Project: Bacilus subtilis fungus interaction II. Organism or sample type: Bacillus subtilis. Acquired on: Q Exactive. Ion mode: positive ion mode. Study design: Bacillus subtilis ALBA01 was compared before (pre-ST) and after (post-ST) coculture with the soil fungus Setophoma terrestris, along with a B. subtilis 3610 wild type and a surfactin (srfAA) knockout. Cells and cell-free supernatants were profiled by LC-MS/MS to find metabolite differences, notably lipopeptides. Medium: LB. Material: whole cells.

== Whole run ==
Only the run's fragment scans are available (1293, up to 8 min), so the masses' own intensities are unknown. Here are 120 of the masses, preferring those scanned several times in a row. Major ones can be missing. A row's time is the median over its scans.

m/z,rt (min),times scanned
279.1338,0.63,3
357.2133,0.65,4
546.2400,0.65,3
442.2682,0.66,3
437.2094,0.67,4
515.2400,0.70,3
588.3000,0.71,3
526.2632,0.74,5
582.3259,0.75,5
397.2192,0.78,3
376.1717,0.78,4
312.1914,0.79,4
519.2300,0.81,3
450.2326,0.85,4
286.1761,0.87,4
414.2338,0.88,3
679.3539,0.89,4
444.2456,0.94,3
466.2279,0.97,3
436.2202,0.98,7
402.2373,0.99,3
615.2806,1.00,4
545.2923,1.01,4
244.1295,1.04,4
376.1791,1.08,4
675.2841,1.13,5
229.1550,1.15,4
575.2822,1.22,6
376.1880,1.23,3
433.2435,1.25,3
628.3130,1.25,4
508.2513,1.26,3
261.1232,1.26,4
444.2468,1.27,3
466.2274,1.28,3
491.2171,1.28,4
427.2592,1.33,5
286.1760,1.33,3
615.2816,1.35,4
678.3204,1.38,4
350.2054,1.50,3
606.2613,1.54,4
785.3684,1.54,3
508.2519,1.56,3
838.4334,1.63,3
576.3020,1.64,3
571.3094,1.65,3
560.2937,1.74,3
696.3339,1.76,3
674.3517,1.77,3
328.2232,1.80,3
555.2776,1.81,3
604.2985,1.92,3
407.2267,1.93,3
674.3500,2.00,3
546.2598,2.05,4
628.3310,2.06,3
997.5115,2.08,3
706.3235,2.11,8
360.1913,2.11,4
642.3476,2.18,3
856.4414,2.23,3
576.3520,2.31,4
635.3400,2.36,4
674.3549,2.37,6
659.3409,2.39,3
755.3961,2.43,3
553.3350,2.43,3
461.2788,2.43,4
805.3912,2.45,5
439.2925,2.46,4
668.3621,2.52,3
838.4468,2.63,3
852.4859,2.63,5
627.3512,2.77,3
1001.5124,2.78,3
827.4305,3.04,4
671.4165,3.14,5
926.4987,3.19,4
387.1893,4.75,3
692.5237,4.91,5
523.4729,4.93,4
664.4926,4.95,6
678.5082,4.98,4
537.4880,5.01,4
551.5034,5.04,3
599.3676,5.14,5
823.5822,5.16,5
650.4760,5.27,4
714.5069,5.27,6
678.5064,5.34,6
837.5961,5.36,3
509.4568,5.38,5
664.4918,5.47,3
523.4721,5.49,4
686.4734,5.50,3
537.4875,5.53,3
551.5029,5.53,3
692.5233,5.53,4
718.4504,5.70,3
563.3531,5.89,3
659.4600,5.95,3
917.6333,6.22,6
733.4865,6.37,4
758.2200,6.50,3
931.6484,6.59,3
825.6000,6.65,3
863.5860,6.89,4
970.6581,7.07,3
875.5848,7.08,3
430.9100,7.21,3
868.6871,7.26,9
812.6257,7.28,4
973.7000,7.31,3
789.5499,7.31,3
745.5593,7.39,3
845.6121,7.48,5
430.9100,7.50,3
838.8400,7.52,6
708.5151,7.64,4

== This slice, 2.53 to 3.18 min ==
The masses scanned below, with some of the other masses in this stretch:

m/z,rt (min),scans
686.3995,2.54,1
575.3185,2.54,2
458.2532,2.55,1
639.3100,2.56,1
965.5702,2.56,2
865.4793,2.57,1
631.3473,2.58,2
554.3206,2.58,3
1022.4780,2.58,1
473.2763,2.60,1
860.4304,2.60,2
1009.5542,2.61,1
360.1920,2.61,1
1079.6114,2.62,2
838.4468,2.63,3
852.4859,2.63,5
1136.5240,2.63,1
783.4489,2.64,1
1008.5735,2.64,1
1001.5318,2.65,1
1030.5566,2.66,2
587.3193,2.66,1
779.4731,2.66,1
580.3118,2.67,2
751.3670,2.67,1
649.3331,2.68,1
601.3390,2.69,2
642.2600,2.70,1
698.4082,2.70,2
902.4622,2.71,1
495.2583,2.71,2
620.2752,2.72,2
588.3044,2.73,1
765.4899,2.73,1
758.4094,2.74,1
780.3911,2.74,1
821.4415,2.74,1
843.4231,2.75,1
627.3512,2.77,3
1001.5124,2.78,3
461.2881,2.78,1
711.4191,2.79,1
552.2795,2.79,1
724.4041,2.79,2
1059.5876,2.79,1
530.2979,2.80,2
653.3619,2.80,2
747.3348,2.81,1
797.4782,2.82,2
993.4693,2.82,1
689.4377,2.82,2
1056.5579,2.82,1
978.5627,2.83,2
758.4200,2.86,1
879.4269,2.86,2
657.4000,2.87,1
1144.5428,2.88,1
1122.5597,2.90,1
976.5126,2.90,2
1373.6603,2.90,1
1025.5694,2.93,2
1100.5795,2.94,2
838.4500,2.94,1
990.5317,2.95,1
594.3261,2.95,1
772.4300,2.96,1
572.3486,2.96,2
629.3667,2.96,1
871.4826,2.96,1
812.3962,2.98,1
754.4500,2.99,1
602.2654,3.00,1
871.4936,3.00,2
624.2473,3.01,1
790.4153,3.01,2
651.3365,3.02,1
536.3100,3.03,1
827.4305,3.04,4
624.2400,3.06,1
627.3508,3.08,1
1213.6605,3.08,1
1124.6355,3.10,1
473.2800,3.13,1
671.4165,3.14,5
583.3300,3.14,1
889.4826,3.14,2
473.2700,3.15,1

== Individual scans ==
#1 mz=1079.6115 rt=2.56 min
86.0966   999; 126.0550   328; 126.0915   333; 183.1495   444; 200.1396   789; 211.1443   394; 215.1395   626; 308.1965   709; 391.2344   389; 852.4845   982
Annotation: Tentatively CCC(C)C(NC(=O)C(N)CC(N)=O)C(=O)N1CCCC1C(=O)N1CCCC1C(=O)NC(CC(C)C)C(=O)NC(C(=O)NC(CCC(N)=O)C(=O)NC(C(=O)N1CCCC1C(=O)NC(C(=O)O)C(C)C)C(C)O)C(C)O or a related isomer (C49H82N12O15, [M+H]+). (p = 0.51).
Peaks:
86.0966 C5H12N+
126.0550 C6H8NO2+
126.0915 C7H12NO+
183.1495 C10H19N2O+
200.1396 C9H18N3O2+
211.1443 C11H19N2O2+
215.1395 C10H19N2O3+
Candidates for C49H82N12O15 [M+H]+, with the chance of each:
CCC(C)C(NC(=O)C(N)CC(N)=O)C(=O)N1CCCC1C(=O)N1CCCC1C(=O)NC(CC(C)C)C(=O)NC(C(=O)NC(CCC(N)=O)C(=O)NC(C(=O)N1CCCC1C(=O)NC(C(=O)O)C(C)C)C(C)O)C(C)O 0.29
none of these 0.71

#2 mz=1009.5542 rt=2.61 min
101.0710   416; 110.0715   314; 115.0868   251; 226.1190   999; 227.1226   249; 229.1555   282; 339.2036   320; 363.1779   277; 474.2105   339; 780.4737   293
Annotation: Small ions: 115.0868 C5H11N2O+, 101.0710 C4H9N2O+.

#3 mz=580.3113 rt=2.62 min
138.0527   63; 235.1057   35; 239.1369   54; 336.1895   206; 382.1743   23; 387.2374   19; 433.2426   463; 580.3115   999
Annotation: Likely CC(C)C(N)C(=O)NC(C(=O)N1CCCC1C(=O)N1CCCC1C(=O)NC(Cc1ccccc1)C(=O)O)C(C)C or a close isomer (C29H43N5O6, [M+Na]+). (p = 0.78). Likely class: Polypeptides.
Peaks:
138.0527 C5H9NNaO2+
235.1057 C10H16N2NaO3+
580.3115 precursor

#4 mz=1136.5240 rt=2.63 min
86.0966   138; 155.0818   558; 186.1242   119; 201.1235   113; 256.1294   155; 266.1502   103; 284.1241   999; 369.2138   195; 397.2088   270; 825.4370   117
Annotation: Small ions: 86.0966 C5H12N+.

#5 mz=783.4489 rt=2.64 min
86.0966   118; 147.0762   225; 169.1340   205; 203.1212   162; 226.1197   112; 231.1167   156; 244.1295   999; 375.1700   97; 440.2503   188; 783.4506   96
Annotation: Likely formula C36H62N8O9S ([M+H]+, ion C36H63N8O9S+). (p = 0.72).
Peaks:
86.0966 C5H12N+
147.0762 C5H11N2O3+
169.1340 C9H17N2O+
203.1212 C9H19N2OS+
226.1197 C10H16N3O3+
783.4506 precursor

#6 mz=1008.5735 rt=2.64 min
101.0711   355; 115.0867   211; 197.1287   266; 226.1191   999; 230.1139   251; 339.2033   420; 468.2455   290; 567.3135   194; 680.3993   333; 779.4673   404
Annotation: Tentatively CCC(C)C(NC(=O)C(CCC(=O)O)NC(=O)C(CC(C)C)NC(=O)C(CCC(N)=O)NC(=O)C1CCCN1C(=O)C(N)C(C)C)C(=O)NC(C(=O)N1CCCC1C(=O)NC(CC(N)=O)C(=O)O)C(C)C or a related isomer (C46H77N11O14, [M+H]+). (p = 0.52).
Peaks:
101.0711 C4H9N2O+
115.0867 C5H11N2O+
197.1287 C10H17N2O2+
226.1191 C10H16N3O3+
Candidates for C46H77N11O14 [M+H]+, with the chance of each:
CCC(C)C(NC(=O)C(CCC(=O)O)NC(=O)C(CC(C)C)NC(=O)C(CCC(N)=O)NC(=O)C1CCCN1C(=O)C(N)C(C)C)C(=O)NC(C(=O)N1CCCC1C(=O)NC(CC(N)=O)C(=O)O)C(C)C 0.24
none of these 0.76

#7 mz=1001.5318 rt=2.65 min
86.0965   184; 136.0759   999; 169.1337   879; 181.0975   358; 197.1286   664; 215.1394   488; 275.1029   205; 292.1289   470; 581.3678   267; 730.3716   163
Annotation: Likely CC(C)CC(NC(=O)C(NC(=O)C1CCCN1C(=O)C(CCC(=O)O)NC(=O)C(CCC(N)=O)NC(=O)C(N)Cc1ccc(O)cc1)C(C)C)C(=O)NCC(=O)N1CCCC1C(=O)NC(C(=O)O)C(C)C or a close isomer (C47H72N10O14, [M+H]+). (p = 0.71). Likely class: Carboxylic acids and derivatives.
Peaks:
86.0965 C5H12N+
136.0759 C8H10NO+
169.1337 C9H17N2O+
181.0975 C9H13N2O2+
197.1286 C10H17N2O2+
215.1394 C10H19N2O3+

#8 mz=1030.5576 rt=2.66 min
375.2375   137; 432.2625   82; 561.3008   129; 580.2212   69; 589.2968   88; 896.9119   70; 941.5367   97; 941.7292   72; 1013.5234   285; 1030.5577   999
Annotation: Elutes with scan 6, and the two masses fit one molecule, C46H77N11O14, as [M+H]+ there and [M+Na]+ here. Tentatively CCC(C)C(NC(=O)C(CCC(=O)O)NC(=O)C(CC(C)C)NC(=O)C(CCC(N)=O)NC(=O)C1CCCN1C(=O)C(N)C(C)C)C(=O)NC(C(=O)N1CCCC1C(=O)NC(CC(N)=O)C(=O)O)C(C)C or a related isomer (C46H77N11O14, [M+Na]+). This ion alone may not settle the call. (p = 0.51).
Peaks:
1013.5234 C46H74N10NaO14+ (NH3 lost)
1030.5577 precursor

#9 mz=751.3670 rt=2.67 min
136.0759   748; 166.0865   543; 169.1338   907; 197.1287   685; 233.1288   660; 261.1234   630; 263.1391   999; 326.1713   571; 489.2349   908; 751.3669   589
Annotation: Likely CC(C)C(NC(=O)C1CCCN1C(=O)C(N)Cc1ccc(O)cc1)C(=O)NC(CCC(=O)O)C(=O)N1CCCC1C(=O)NC(Cc1ccccc1)C(=O)O or a close isomer (C38H50N6O10, [M+H]+). (p = 0.79).
Peaks:
136.0759 C8H10NO+
166.0865 C9H12NO2+
169.1338 C9H17N2O+
197.1287 C10H17N2O2+
233.1288 C13H17N2O2+
261.1234 C14H17N2O3+
263.1391 C14H19N2O3+
326.1713 C15H24N3O5+
489.2349 C24H33N4O7+
751.3669 precursor

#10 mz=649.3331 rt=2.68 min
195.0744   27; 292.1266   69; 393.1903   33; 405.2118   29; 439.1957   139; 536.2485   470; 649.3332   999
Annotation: Likely Isoleucine, L-prolyl-phenylalanyl-prolylglycyl-prolyl-, CCC(C)C(NC(=O)C1CCCN1C(=O)CNC(=O)C1CCCN1C(=O)C(Cc1ccccc1)NC(=O)C1CCCN1)C(=O)O or a close isomer (C32H46N6O7, [M+Na]+). (p = 0.70). Likely class: Polypeptides.
Peaks:
195.0744 C7H12N2NaO3+
649.3332 precursor

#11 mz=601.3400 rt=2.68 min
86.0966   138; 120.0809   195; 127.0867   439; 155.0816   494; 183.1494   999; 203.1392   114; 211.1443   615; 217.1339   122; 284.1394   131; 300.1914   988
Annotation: Small ions: 120.0809 C8H10N+, 86.0966 C5H12N+. Commonly read as 120.0809 (phenylalanine immonium), though other structures fit.

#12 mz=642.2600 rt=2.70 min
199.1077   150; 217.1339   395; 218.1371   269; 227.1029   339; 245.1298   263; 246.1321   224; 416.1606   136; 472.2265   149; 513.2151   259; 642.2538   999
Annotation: Likely formula C29H41N5O8S ([M+Na]+, ion C29H41N5NaO8S+). (p = 0.88). Likely class: Polypeptides. This ion alone may not settle the call.
Peaks:
199.1077 C9H15N2O3+
217.1339 C13H17N2O+
218.1371 C9H17N5Na+
227.1029 C10H15N2O4+
513.2151 C24H34N4NaO5S+
642.2538 precursor

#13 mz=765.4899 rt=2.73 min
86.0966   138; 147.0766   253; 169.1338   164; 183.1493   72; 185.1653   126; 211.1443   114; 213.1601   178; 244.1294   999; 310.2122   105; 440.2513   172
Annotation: Likely formula C37H64N8O9 ([M+H]+, ion C37H65N8O9+). (p = 0.76).
Peaks:
86.0966 C5H12N+
147.0766 C5H11N2O3+
169.1338 C9H17N2O+
183.1493 C10H19N2O+
185.1653 C10H21N2O+
211.1443 C11H19N2O2+
213.1601 C11H21N2O2+
310.2122 C16H28N3O3+
440.2513 C20H34N5O6+

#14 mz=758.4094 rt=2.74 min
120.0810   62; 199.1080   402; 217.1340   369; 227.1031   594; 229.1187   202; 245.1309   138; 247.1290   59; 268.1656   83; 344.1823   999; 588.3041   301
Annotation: Likely formula C37H55N7O10 ([M+H]+, ion C37H56N7O10+). (p = 0.82).
Peaks:
120.0810 C8H10N+
199.1080 C9H15N2O3+
217.1340 C13H17N2O+
268.1656 C13H22N3O3+
Candidates for C37H55N7O10 [M+H]+, with the chance of each:
CC(NC(=O)C(N)C(C)C)C(=O)N1CCCC1C(=O)NC(Cc1ccccc1)C(=O)N1CCCC1C(=O)NC(CCC(=O)O)C(=O)NC(C(=O)O)C(C)C (in silico) 0.15
none of these 0.85

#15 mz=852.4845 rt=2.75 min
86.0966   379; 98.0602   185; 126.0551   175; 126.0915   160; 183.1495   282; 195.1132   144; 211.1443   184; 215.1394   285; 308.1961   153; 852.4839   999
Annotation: Small ions: 86.0966 C5H12N+. Commonly read as 86.0966 (leucine or isoleucine immonium), though other structures fit.

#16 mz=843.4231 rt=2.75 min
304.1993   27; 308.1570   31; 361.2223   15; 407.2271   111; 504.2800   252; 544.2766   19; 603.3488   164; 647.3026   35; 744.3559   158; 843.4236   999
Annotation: Tentative composition C38H60N8NaO12+. (p = 0.58).
Candidates for C38H60N8O12 [M+Na]+, with the chance of each:
CC(C)CC(NC(=O)C(NC(=O)C1CCCN1C(=O)C(CCC(=O)O)NC(=O)C1CCC(=O)N1)C(C)C)C(=O)NCC(=O)N1CCCC1C(=O)NC(C(=O)O)C(C)C (in silico) 0.10
none of these 0.90

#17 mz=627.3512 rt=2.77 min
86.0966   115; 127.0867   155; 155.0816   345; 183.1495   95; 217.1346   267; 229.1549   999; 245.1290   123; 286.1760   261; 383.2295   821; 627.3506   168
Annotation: Likely Isoleucine, L-prolyl-phenylalanyl-prolylglycyl-prolyl-, CCC(C)C(NC(=O)C1CCCN1C(=O)CNC(=O)C1CCCN1C(=O)C(Cc1ccccc1)NC(=O)C1CCCN1)C(=O)O or a close isomer (C32H46N6O7, [M+H]+). (p = 0.72). Likely class: Polypeptides.
Peaks:
86.0966 C5H12N+
127.0867 C6H11N2O+
155.0816 C7H11N2O2+
183.1495 C10H19N2O+
217.1346 C13H17N2O+
229.1549 C11H21N2O3+
245.1290 C14H17N2O2+
286.1760 C13H24N3O4+
383.2295 C18H31N4O5+
627.3506 precursor

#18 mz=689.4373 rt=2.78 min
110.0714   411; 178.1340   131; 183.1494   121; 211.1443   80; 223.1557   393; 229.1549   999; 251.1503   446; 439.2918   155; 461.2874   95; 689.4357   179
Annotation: Tentatively CC(C)CC(NC(=O)C1CCCN1C(=O)C(CC(C)C)NC(=O)C1CCCN1C(=O)C(CC(C)C)NC(=O)C(N)Cc1cnc[nH]1)C(=O)O or a related isomer (C34H56N8O7, [M+H]+). (p = 0.51).
Peaks:
110.0714 C5H8N3+
178.1340 C10H16N3+
183.1494 C10H19N2O+
211.1443 C11H19N2O2+
229.1549 C11H21N2O3+
689.4357 precursor
Candidates for C34H56N8O7 [M+H]+, with the chance of each:
CC(C)CC(NC(=O)C1CCCN1C(=O)C(CC(C)C)NC(=O)C1CCCN1C(=O)C(CC(C)C)NC(=O)C(N)Cc1cnc[nH]1)C(=O)O 0.31
CC(C)CC(N)C(=O)NC(Cc1cnc[nH]1)C(=O)NC(CC(C)C)C(=O)N1CCCC1C(=O)NC(CC(C)C)C(=O)N1CCCC1C(=O)O 0.04
none of these 0.65

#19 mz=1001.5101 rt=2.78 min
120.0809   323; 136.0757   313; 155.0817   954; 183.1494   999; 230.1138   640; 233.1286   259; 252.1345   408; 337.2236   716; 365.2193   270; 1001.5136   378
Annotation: Tentatively CCC(C)C(NC(=O)C1CCCN1C(=O)CNC(=O)C1CCCN1C(=O)C(Cc1ccccc1)NC(=O)C1CCCN1C(=O)C(N)Cc1ccc(O)cc1)C(=O)N1CCCC1C(=O)NC(CC(N)=O)C(=O)O or a related isomer (C50H68N10O12, [M+H]+). (p = 0.52).
Peaks:
120.0809 C8H10N+
136.0757 C8H10NO+
155.0817 C7H11N2O2+
183.1494 C10H19N2O+
233.1286 C13H17N2O2+
252.1345 C12H18N3O3+
1001.5136 precursor
Candidates for C50H68N10O12 [M+H]+, with the chance of each:
CCC(C)C(NC(=O)C1CCCN1C(=O)CNC(=O)C1CCCN1C(=O)C(Cc1ccccc1)NC(=O)C1CCCN1C(=O)C(N)Cc1ccc(O)cc1)C(=O)N1CCCC1C(=O)NC(CC(N)=O)C(=O)O 0.39
none of these 0.61

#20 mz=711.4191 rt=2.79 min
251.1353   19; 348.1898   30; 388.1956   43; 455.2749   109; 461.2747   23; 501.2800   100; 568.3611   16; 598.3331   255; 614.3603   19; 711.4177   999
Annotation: Comes out with scan 18, and the two masses fit one molecule, C34H56N8O7, as [M+H]+ there and [M+Na]+ here. So this ion is probably C34H56N8NaO7+.
Candidates for C34H56N8O7 [M+Na]+, with the chance of each:
CC(C)CC(NC(=O)C1CCCN1C(=O)C(CC(C)C)NC(=O)C1CCCN1C(=O)C(CC(C)C)NC(=O)C(N)Cc1cnc[nH]1)C(=O)O 0.27
none of these 0.73

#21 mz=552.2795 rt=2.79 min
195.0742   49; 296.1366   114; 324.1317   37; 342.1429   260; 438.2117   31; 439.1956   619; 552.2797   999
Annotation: Tentatively CC(C)CC(NC(=O)C1CCCN1C(=O)C(Cc1ccccc1)NC(=O)C1CCCN1C(=O)CN)C(=O)O or a related isomer (C27H39N5O6, [M+Na]+). (p = 0.52). Likely class: Polypeptides.
Peaks:
195.0742 C7H12N2NaO3+
552.2797 precursor

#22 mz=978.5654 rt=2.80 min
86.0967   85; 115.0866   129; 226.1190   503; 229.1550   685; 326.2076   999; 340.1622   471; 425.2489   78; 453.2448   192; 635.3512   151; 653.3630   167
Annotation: Likely formula C45H75N11O13 ([M+H]+, ion C45H76N11O13+). (p = 0.76).
Peaks:
86.0967 C5H12N+
115.0866 C5H11N2O+
226.1190 C10H16N3O3+
229.1550 C11H21N2O3+

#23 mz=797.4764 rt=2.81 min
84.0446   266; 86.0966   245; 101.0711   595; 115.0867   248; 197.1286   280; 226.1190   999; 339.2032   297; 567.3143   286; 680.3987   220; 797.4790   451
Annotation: Likely formula C37H64N8O11 ([M+H]+, ion C37H65N8O11+). (p = 0.83).
Peaks:
84.0446 C4H6NO+
86.0966 C5H12N+
101.0711 C4H9N2O+
115.0867 C5H11N2O+
197.1286 C10H17N2O2+
226.1190 C10H16N3O3+
797.4790 precursor

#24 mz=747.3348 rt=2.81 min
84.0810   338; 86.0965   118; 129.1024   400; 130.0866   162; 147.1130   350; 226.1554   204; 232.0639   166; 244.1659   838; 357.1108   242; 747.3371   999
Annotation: Small ions: 86.0965 C5H12N+, 84.0810 C5H10N+. Commonly read as 84.0810 (lysine or pipecolate immonium), though other structures fit.

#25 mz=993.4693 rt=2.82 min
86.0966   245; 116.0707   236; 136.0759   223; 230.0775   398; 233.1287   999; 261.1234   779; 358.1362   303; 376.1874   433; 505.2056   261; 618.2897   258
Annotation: Likely formula C47H64N10O14 ([M+H]+, ion C47H65N10O14+). (p = 0.72).
Peaks:
86.0966 C5H12N+
116.0707 C5H10NO2+
136.0759 C8H10NO+
233.1287 C13H17N2O2+
261.1234 C14H17N2O3+

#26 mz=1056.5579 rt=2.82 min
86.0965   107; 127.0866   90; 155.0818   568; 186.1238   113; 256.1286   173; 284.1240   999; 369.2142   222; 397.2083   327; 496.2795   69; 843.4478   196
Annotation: Small ions: 86.0965 C5H12N+.

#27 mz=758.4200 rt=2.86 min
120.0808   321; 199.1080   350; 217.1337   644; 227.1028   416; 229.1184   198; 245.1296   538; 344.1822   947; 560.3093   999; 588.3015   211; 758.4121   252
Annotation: Small ions: 120.0808 C8H10N+. Commonly read as 120.0808 (phenylalanine immonium), though other structures fit.

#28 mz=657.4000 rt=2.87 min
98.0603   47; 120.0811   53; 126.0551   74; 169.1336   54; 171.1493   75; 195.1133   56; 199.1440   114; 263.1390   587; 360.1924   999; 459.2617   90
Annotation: Likely CC(C)C(N)C(=O)NC(C(=O)NC(C(=O)N1CCCC1C(=O)N1CCCC1C(=O)NC(Cc1ccccc1)C(=O)O)C(C)C)C(C)C or a close isomer (C34H52N6O7, [M+H]+). (p = 0.71). Likely class: Polypeptides.
Peaks:
98.0603 C5H8NO+
120.0811 C8H10N+
126.0551 C6H8NO2+
169.1336 C9H17N2O+
171.1493 C9H19N2O+
195.1133 C10H15N2O2+
199.1440 C10H19N2O2+
263.1390 C14H19N2O3+
360.1924 C19H26N3O4+
459.2617 C24H35N4O5+

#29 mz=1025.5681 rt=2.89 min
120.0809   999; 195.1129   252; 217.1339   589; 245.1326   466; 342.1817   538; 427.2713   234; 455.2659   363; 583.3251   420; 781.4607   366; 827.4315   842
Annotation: Tentative composition C50H77N10O13+. (p = 0.53).
Peaks:
120.0809 C8H10N+
195.1129 C10H15N2O2+
217.1339 C13H17N2O+
342.1817 C19H24N3O3+

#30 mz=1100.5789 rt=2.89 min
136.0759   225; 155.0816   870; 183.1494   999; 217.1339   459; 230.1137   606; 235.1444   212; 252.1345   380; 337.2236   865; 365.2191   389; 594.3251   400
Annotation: Tentatively CCC(C)C(NC(=O)C1CCCN1C(=O)CNC(=O)C1CCCN1C(=O)C(Cc1ccccc1)NC(=O)C1CCCN1C(=O)C(Cc1ccc(O)cc1)NC(=O)C(N)C(C)C)C(=O)N1CCCC1C(=O)NC(CC(N)=O)C(=O)O or a related isomer (C55H77N11O13, [M+H]+). (p = 0.51). Likely class: Carboxylic acids and derivatives.
Peaks:
136.0759 C8H10NO+
155.0816 C7H11N2O2+
183.1494 C10H19N2O+
217.1339 C13H17N2O+
235.1444 C13H19N2O2+
252.1345 C12H18N3O3+
Candidates for C55H77N11O13 [M+H]+, with the chance of each:
CCC(C)C(NC(=O)C1CCCN1C(=O)CNC(=O)C1CCCN1C(=O)C(Cc1ccccc1)NC(=O)C1CCCN1C(=O)C(Cc1ccc(O)cc1)NC(=O)C(N)C(C)C)C(=O)N1CCCC1C(=O)NC(CC(N)=O)C(=O)O 0.20
none of these 0.80

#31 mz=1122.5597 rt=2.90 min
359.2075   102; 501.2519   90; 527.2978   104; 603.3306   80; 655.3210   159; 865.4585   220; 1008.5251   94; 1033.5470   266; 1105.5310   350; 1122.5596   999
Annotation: Comes out with scan 30, and together they fit one molecule, C55H77N11O13, as [M+H]+ there and [M+Na]+ here. The ion is then C55H77N11NaO13+.
Peaks:
1105.5310 C55H74N10NaO13+ (NH3 lost)
1122.5596 precursor

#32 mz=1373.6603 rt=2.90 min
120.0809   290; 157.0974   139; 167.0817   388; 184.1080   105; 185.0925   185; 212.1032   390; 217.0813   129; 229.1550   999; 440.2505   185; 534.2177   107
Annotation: Small ions: 120.0809 C8H10N+. Commonly read as 120.0809 (phenylalanine immonium), though other structures fit.

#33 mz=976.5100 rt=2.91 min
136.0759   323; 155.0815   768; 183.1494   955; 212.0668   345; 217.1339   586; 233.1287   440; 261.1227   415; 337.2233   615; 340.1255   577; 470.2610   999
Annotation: Tentative composition C49H70N9O12+. (p = 0.59).
Peaks:
136.0759 C8H10NO+
155.0815 C7H11N2O2+
183.1494 C10H19N2O+
217.1339 C13H17N2O+
233.1287 C13H17N2O2+

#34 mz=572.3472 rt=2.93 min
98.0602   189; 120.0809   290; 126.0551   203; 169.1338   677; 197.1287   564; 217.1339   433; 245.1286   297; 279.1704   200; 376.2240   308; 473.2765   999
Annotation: Tentatively CC(C)CC(NC(=O)C(Cc1ccccc1)NC(=O)C1CCCN1C(=O)C1CCCN1C(=O)C(N)C(C)C)C(=O)O or a related isomer (C30H45N5O6, [M+H]+). (p = 0.57).
Peaks:
98.0602 C5H8NO+
120.0809 C8H10N+
126.0551 C6H8NO2+
169.1338 C9H17N2O+
197.1287 C10H17N2O2+
217.1339 C13H17N2O+
245.1286 C14H17N2O2+
279.1704 C15H23N2O3+
376.2240 C20H30N3O4+
473.2765 C25H37N4O5+ (C5H9NO lost)

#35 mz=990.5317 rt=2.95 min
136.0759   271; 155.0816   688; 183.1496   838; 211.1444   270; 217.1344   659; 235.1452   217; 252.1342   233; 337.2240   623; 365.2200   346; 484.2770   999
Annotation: Likely formula C50H71N9O12 ([M+H]+, ion C50H72N9O12+). (p = 0.81).
Peaks:
136.0759 C8H10NO+
155.0816 C7H11N2O2+
183.1496 C10H19N2O+
211.1444 C11H19N2O2+
217.1344 C13H17N2O+
235.1452 C13H19N2O2+
252.1342 C12H18N3O3+

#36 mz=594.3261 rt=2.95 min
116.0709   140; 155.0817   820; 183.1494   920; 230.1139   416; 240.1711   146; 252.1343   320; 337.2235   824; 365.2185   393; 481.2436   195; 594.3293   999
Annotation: Comes out with scan 34, and the two masses fit one molecule, C30H45N5O6, as [M+H]+ there and [M+Na]+ here. Without that clue: Tentatively CCC(C)C(NC(=O)C1CCCN1C(=O)CNC(=O)C1CCCN1)C(=O)N1CCCC1C(=O)NC(CC(N)=O)C(=O)O or a related isomer (C27H43N7O8, [M+H]+). (p = 0.69).
Peaks:
116.0709 C5H10NO2+
155.0817 C7H11N2O2+
183.1494 C10H19N2O+
240.1711 C12H22N3O2+
252.1343 C12H18N3O3+
594.3293 precursor

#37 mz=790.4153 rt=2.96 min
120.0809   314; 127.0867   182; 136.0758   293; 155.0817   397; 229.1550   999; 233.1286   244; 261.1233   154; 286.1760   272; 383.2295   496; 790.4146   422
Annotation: Likely CCC(C)C(NC(=O)C1CCCN1C(=O)CNC(=O)C1CCCN1C(=O)C(Cc1ccccc1)NC(=O)C1CCCN1C(=O)C(N)Cc1ccc(O)cc1)C(=O)O or a close isomer (C41H55N7O9, [M+H]+). (p = 0.72).
Peaks:
120.0809 C8H10N+
127.0867 C6H11N2O+
136.0758 C8H10NO+
155.0817 C7H11N2O2+
229.1550 C11H21N2O3+
233.1286 C13H17N2O2+
261.1233 C14H17N2O3+
790.4146 precursor

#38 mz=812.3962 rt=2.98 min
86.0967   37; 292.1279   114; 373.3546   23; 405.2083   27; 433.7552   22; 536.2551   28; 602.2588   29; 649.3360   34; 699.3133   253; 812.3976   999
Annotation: Comes out with scan 37, and together they fit one molecule, C41H55N7O9, as [M+H]+ there and [M+Na]+ here. Tentatively CCC(C)C(NC(=O)C1CCCN1C(=O)CNC(=O)C1CCCN1C(=O)C(Cc1ccccc1)NC(=O)C1CCCN1C(=O)C(N)Cc1ccc(O)cc1)C(=O)O or a related isomer (C41H55N7O9, [M+Na]+). (p = 0.52).
Peaks:
86.0967 C5H12N+
812.3976 precursor

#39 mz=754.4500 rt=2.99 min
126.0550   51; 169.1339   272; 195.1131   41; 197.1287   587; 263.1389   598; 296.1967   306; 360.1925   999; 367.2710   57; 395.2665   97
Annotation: Likely formula C39H59N7O8 ([M+H]+, ion C39H60N7O8+). (p = 0.88). Likely class: Polypeptides.
Peaks:
126.0550 C6H8NO2+
169.1339 C9H17N2O+
195.1131 C10H15N2O2+
197.1287 C10H17N2O2+
263.1389 C14H19N2O3+
296.1967 C15H26N3O3+
Candidates for C39H59N7O8 [M+H]+, with the chance of each:
CC(C)C(N)C(=O)N1CCCC1C(=O)NC(C(=O)NC(C(=O)N1CCCC1C(=O)N1CCCC1C(=O)NC(Cc1ccccc1)C(=O)O)C(C)C)C(C)C (in silico) 0.12
none of these 0.88

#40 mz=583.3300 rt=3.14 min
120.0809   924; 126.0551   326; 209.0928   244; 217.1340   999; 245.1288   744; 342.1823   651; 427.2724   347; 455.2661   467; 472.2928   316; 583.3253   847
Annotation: Small ions: 120.0809 C8H10N+. Commonly read as 120.0809 (phenylalanine immonium), though other structures fit.

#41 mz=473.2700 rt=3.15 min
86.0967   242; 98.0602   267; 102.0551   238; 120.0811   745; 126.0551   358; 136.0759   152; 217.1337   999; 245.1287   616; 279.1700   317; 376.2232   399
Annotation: Small ions: 120.0811 C8H10N+, 102.0551 C4H8NO2+, 86.0967 C5H12N+. Commonly read as 120.0811 (phenylalanine immonium), 86.0967 (leucine or isoleucine immonium), though other structures fit.

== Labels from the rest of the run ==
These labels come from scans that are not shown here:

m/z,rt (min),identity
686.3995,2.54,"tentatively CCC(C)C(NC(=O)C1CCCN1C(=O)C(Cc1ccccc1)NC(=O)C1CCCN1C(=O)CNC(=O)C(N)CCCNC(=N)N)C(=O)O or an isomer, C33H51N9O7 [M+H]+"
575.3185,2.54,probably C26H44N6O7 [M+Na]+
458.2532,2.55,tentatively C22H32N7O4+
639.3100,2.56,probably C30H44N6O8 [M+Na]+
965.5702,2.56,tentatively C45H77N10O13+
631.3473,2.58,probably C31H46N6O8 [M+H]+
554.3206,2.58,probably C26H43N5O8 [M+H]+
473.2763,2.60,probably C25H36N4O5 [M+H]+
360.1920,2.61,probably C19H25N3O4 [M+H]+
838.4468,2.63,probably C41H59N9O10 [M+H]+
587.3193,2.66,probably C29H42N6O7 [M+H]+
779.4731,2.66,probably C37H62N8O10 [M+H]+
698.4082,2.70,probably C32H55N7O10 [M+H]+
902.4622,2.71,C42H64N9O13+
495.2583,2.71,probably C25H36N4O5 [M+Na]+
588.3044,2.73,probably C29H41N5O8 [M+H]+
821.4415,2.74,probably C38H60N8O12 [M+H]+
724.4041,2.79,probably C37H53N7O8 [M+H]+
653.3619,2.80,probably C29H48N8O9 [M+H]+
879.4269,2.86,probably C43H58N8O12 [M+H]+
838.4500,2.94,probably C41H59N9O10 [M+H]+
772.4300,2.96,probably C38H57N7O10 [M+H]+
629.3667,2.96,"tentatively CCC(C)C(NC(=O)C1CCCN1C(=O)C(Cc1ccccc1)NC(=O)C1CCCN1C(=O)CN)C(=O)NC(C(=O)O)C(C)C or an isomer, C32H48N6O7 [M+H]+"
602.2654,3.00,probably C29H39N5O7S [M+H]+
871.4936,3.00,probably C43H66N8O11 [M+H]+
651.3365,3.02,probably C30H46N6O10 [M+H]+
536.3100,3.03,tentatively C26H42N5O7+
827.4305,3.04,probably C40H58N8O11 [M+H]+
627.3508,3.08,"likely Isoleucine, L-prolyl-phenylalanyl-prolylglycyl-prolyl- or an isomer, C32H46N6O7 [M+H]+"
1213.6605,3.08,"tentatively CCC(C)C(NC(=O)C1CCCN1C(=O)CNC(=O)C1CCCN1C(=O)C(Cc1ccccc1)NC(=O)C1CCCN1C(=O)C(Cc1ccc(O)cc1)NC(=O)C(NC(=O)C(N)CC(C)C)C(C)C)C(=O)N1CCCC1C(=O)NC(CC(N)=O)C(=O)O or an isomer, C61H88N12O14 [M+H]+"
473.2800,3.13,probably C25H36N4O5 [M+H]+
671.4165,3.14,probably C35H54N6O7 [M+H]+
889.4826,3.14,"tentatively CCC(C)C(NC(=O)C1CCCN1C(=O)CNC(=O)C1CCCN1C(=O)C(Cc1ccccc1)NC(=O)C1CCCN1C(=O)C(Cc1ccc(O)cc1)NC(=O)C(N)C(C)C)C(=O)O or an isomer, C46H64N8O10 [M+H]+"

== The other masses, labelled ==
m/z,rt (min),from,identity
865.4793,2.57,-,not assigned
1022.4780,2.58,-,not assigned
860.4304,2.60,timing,probably [M+Na]+ of the molecule that gives 838.4468 (C41H59N9O10)
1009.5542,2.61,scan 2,not assigned
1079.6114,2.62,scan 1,"tentatively CCC(C)C(NC(=O)C(N)CC(N)=O)C(=O)N1CCCC1C(=O)N1CCCC1C(=O)NC(CC(C)C)C(=O)NC(C(=O)NC(CCC(N)=O)C(=O)NC(C(=O)N1CCCC1C(=O)NC(C(=O)O)C(C)C)C(C)O)C(C)O or an isomer, C49H82N12O15 [M+H]+"
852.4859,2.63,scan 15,not assigned
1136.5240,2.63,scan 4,not assigned
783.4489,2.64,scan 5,probably C36H62N8O9S [M+H]+
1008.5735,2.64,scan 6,"tentatively CCC(C)C(NC(=O)C(CCC(=O)O)NC(=O)C(CC(C)C)NC(=O)C(CCC(N)=O)NC(=O)C1CCCN1C(=O)C(N)C(C)C)C(=O)NC(C(=O)N1CCCC1C(=O)NC(CC(N)=O)C(=O)O)C(C)C or an isomer, C46H77N11O14 [M+H]+"
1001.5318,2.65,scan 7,"likely CC(C)CC(NC(=O)C(NC(=O)C1CCCN1C(=O)C(CCC(=O)O)NC(=O)C(CCC(N)=O)NC(=O)C(N)Cc1ccc(O)cc1)C(C)C)C(=O)NCC(=O)N1CCCC1C(=O)NC(C(=O)O)C(C)C or an isomer, C47H72N10O14 [M+H]+"
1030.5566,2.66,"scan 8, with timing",probably [M+Na]+ of the molecule that gives 1008.5735 (C46H77N11O14)
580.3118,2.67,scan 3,"likely CC(C)C(N)C(=O)NC(C(=O)N1CCCC1C(=O)N1CCCC1C(=O)NC(Cc1ccccc1)C(=O)O)C(C)C or an isomer, C29H43N5O6 [M+Na]+"
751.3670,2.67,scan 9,"likely CC(C)C(NC(=O)C1CCCN1C(=O)C(N)Cc1ccc(O)cc1)C(=O)NC(CCC(=O)O)C(=O)N1CCCC1C(=O)NC(Cc1ccccc1)C(=O)O or an isomer, C38H50N6O10 [M+H]+"
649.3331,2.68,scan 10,"likely Isoleucine, L-prolyl-phenylalanyl-prolylglycyl-prolyl- or an isomer, C32H46N6O7 [M+Na]+"
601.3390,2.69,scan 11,not assigned
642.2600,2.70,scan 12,probably C29H41N5O8S [M+Na]+
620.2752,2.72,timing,probably [M+H]+ of the molecule that gives 642.2600 (C29H41N5O8S)
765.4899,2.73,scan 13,probably C37H64N8O9 [M+H]+
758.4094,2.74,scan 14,probably C37H55N7O10 [M+H]+
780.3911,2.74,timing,probably [M+Na]+ of the molecule that gives 758.4094 (C37H55N7O10)
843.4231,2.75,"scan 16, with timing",probably [M+Na]+ of the molecule that gives 821.4415 (C38H60N8O12)
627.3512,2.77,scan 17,"likely Isoleucine, L-prolyl-phenylalanyl-prolylglycyl-prolyl- or an isomer, C32H46N6O7 [M+H]+"
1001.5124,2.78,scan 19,"tentatively CCC(C)C(NC(=O)C1CCCN1C(=O)CNC(=O)C1CCCN1C(=O)C(Cc1ccccc1)NC(=O)C1CCCN1C(=O)C(N)Cc1ccc(O)cc1)C(=O)N1CCCC1C(=O)NC(CC(N)=O)C(=O)O or an isomer, C50H68N10O12 [M+H]+"
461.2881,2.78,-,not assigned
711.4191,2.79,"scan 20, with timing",probably [M+Na]+ of the molecule that gives 689.4377 (C34H56N8O7)
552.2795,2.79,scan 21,"tentatively CC(C)CC(NC(=O)C1CCCN1C(=O)C(Cc1ccccc1)NC(=O)C1CCCN1C(=O)CN)C(=O)O or an isomer, C27H39N5O6 [M+Na]+"
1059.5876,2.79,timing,probably [2M+H]+ of the molecule that gives 552.2795 (C27H39N5O6)
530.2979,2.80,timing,probably [M+H]+ of the molecule that gives 552.2795 (C27H39N5O6)
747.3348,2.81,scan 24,not assigned
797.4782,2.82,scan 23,probably C37H64N8O11 [M+H]+
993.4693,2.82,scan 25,probably C47H64N10O14 [M+H]+
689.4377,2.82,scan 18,"tentatively CC(C)CC(NC(=O)C1CCCN1C(=O)C(CC(C)C)NC(=O)C1CCCN1C(=O)C(CC(C)C)NC(=O)C(N)Cc1cnc[nH]1)C(=O)O or an isomer, C34H56N8O7 [M+H]+"
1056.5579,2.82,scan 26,not assigned
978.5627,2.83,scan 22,probably C45H75N11O13 [M+H]+
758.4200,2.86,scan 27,not assigned
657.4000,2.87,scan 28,"likely CC(C)C(N)C(=O)NC(C(=O)NC(C(=O)N1CCCC1C(=O)N1CCCC1C(=O)NC(Cc1ccccc1)C(=O)O)C(C)C)C(C)C or an isomer, C34H52N6O7 [M+H]+"
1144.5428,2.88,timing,probably [M+2Na-H]+ of the molecule that gives 1100.5795 (C55H77N11O13)
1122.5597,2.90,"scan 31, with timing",probably [M+Na]+ of the molecule that gives 1100.5795 (C55H77N11O13)
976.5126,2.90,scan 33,tentatively C49H70N9O12+
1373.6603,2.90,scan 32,not assigned
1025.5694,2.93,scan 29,tentatively C50H77N10O13+
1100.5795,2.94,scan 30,"tentatively CCC(C)C(NC(=O)C1CCCN1C(=O)CNC(=O)C1CCCN1C(=O)C(Cc1ccccc1)NC(=O)C1CCCN1C(=O)C(Cc1ccc(O)cc1)NC(=O)C(N)C(C)C)C(=O)N1CCCC1C(=O)NC(CC(N)=O)C(=O)O or an isomer, C55H77N11O13 [M+H]+"
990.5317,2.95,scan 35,probably C50H71N9O12 [M+H]+
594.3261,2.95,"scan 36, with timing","tentatively CCC(C)C(NC(=O)C1CCCN1C(=O)CNC(=O)C1CCCN1)C(=O)N1CCCC1C(=O)NC(CC(N)=O)C(=O)O or an isomer, C27H43N7O8 [M+H]+, though it may just be [M+Na]+ of the molecule that gives 572.3486 (C30H45N5O6)"
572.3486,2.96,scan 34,"tentatively CC(C)CC(NC(=O)C(Cc1ccccc1)NC(=O)C1CCCN1C(=O)C1CCCN1C(=O)C(N)C(C)C)C(=O)O or an isomer, C30H45N5O6 [M+H]+"
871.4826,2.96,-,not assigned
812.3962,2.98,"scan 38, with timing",probably [M+Na]+ of the molecule that gives 790.4153 (C41H55N7O9)
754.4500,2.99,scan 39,probably C39H59N7O8 [M+H]+
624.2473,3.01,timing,probably [M+Na]+ of the molecule that gives 602.2654 (C29H39N5O7S)
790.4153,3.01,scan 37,"likely CCC(C)C(NC(=O)C1CCCN1C(=O)CNC(=O)C1CCCN1C(=O)C(Cc1ccccc1)NC(=O)C1CCCN1C(=O)C(N)Cc1ccc(O)cc1)C(=O)O or an isomer, C41H55N7O9 [M+H]+"
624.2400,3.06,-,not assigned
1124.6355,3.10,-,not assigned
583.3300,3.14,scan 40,not assigned
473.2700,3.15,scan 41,not assigned

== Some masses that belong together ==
- At 2.63 min, 2 masses probably come from one molecule, C41H59N9O10: 838.4468 [M+H]+ and 860.4304 [M+Na]+.
- At 2.64 min, 2 masses probably come from one molecule, tentatively CCC(C)C(NC(=O)C(CCC(=O)O)NC(=O)C(CC(C)C)NC(=O)C(CCC(N)=O)NC(=O)C1CCCN1C(=O)C(N)C(C)C)C(=O)NC(C(=O)N1CCCC1C(=O)NC(CC(N)=O)C(=O)O)C(C)C or an isomer (C46H77N11O14): 1008.5735 [M+H]+ and 1030.5566 [M+Na]+.
- At 2.70 min, 2 masses probably come from one molecule, C29H41N5O8S: 642.2600 [M+Na]+ and 620.2752 [M+H]+.
- At 2.74 min, 2 masses probably come from one molecule, C37H55N7O10: 758.4094 [M+H]+ and 780.3911 [M+Na]+.
- At 2.74 min, 2 masses probably come from one molecule, C38H60N8O12: 821.4415 [M+H]+ and 843.4231 [M+Na]+.
- At 2.79 min, 3 masses probably come from one molecule, tentatively CC(C)CC(NC(=O)C1CCCN1C(=O)C(Cc1ccccc1)NC(=O)C1CCCN1C(=O)CN)C(=O)O or an isomer (C27H39N5O6): 552.2795 [M+Na]+, 530.2979 [M+H]+ and 1059.5876 [2M+H]+.
- At 2.82 min, 2 masses probably come from one molecule, tentatively CC(C)CC(NC(=O)C1CCCN1C(=O)C(CC(C)C)NC(=O)C1CCCN1C(=O)C(CC(C)C)NC(=O)C(N)Cc1cnc[nH]1)C(=O)O or an isomer (C34H56N8O7): 689.4377 [M+H]+ and 711.4191 [M+Na]+.
- At 2.94 min, 3 masses probably come from one molecule, tentatively CCC(C)C(NC(=O)C1CCCN1C(=O)CNC(=O)C1CCCN1C(=O)C(Cc1ccccc1)NC(=O)C1CCCN1C(=O)C(Cc1ccc(O)cc1)NC(=O)C(N)C(C)C)C(=O)N1CCCC1C(=O)NC(CC(N)=O)C(=O)O or an isomer (C55H77N11O13): 1100.5795 [M+H]+, 1122.5597 [M+Na]+ and 1144.5428 [M+2Na-H]+.
- At 3.00 min, 2 masses probably come from one molecule, C29H39N5O7S: 602.2654 [M+H]+ and 624.2473 [M+Na]+.
- At 3.01 min, 2 masses probably come from one molecule, likely CCC(C)C(NC(=O)C1CCCN1C(=O)CNC(=O)C1CCCN1C(=O)C(Cc1ccccc1)NC(=O)C1CCCN1C(=O)C(N)Cc1ccc(O)cc1)C(=O)O or an isomer (C41H55N7O9): 790.4153 [M+H]+ and 812.3962 [M+Na]+.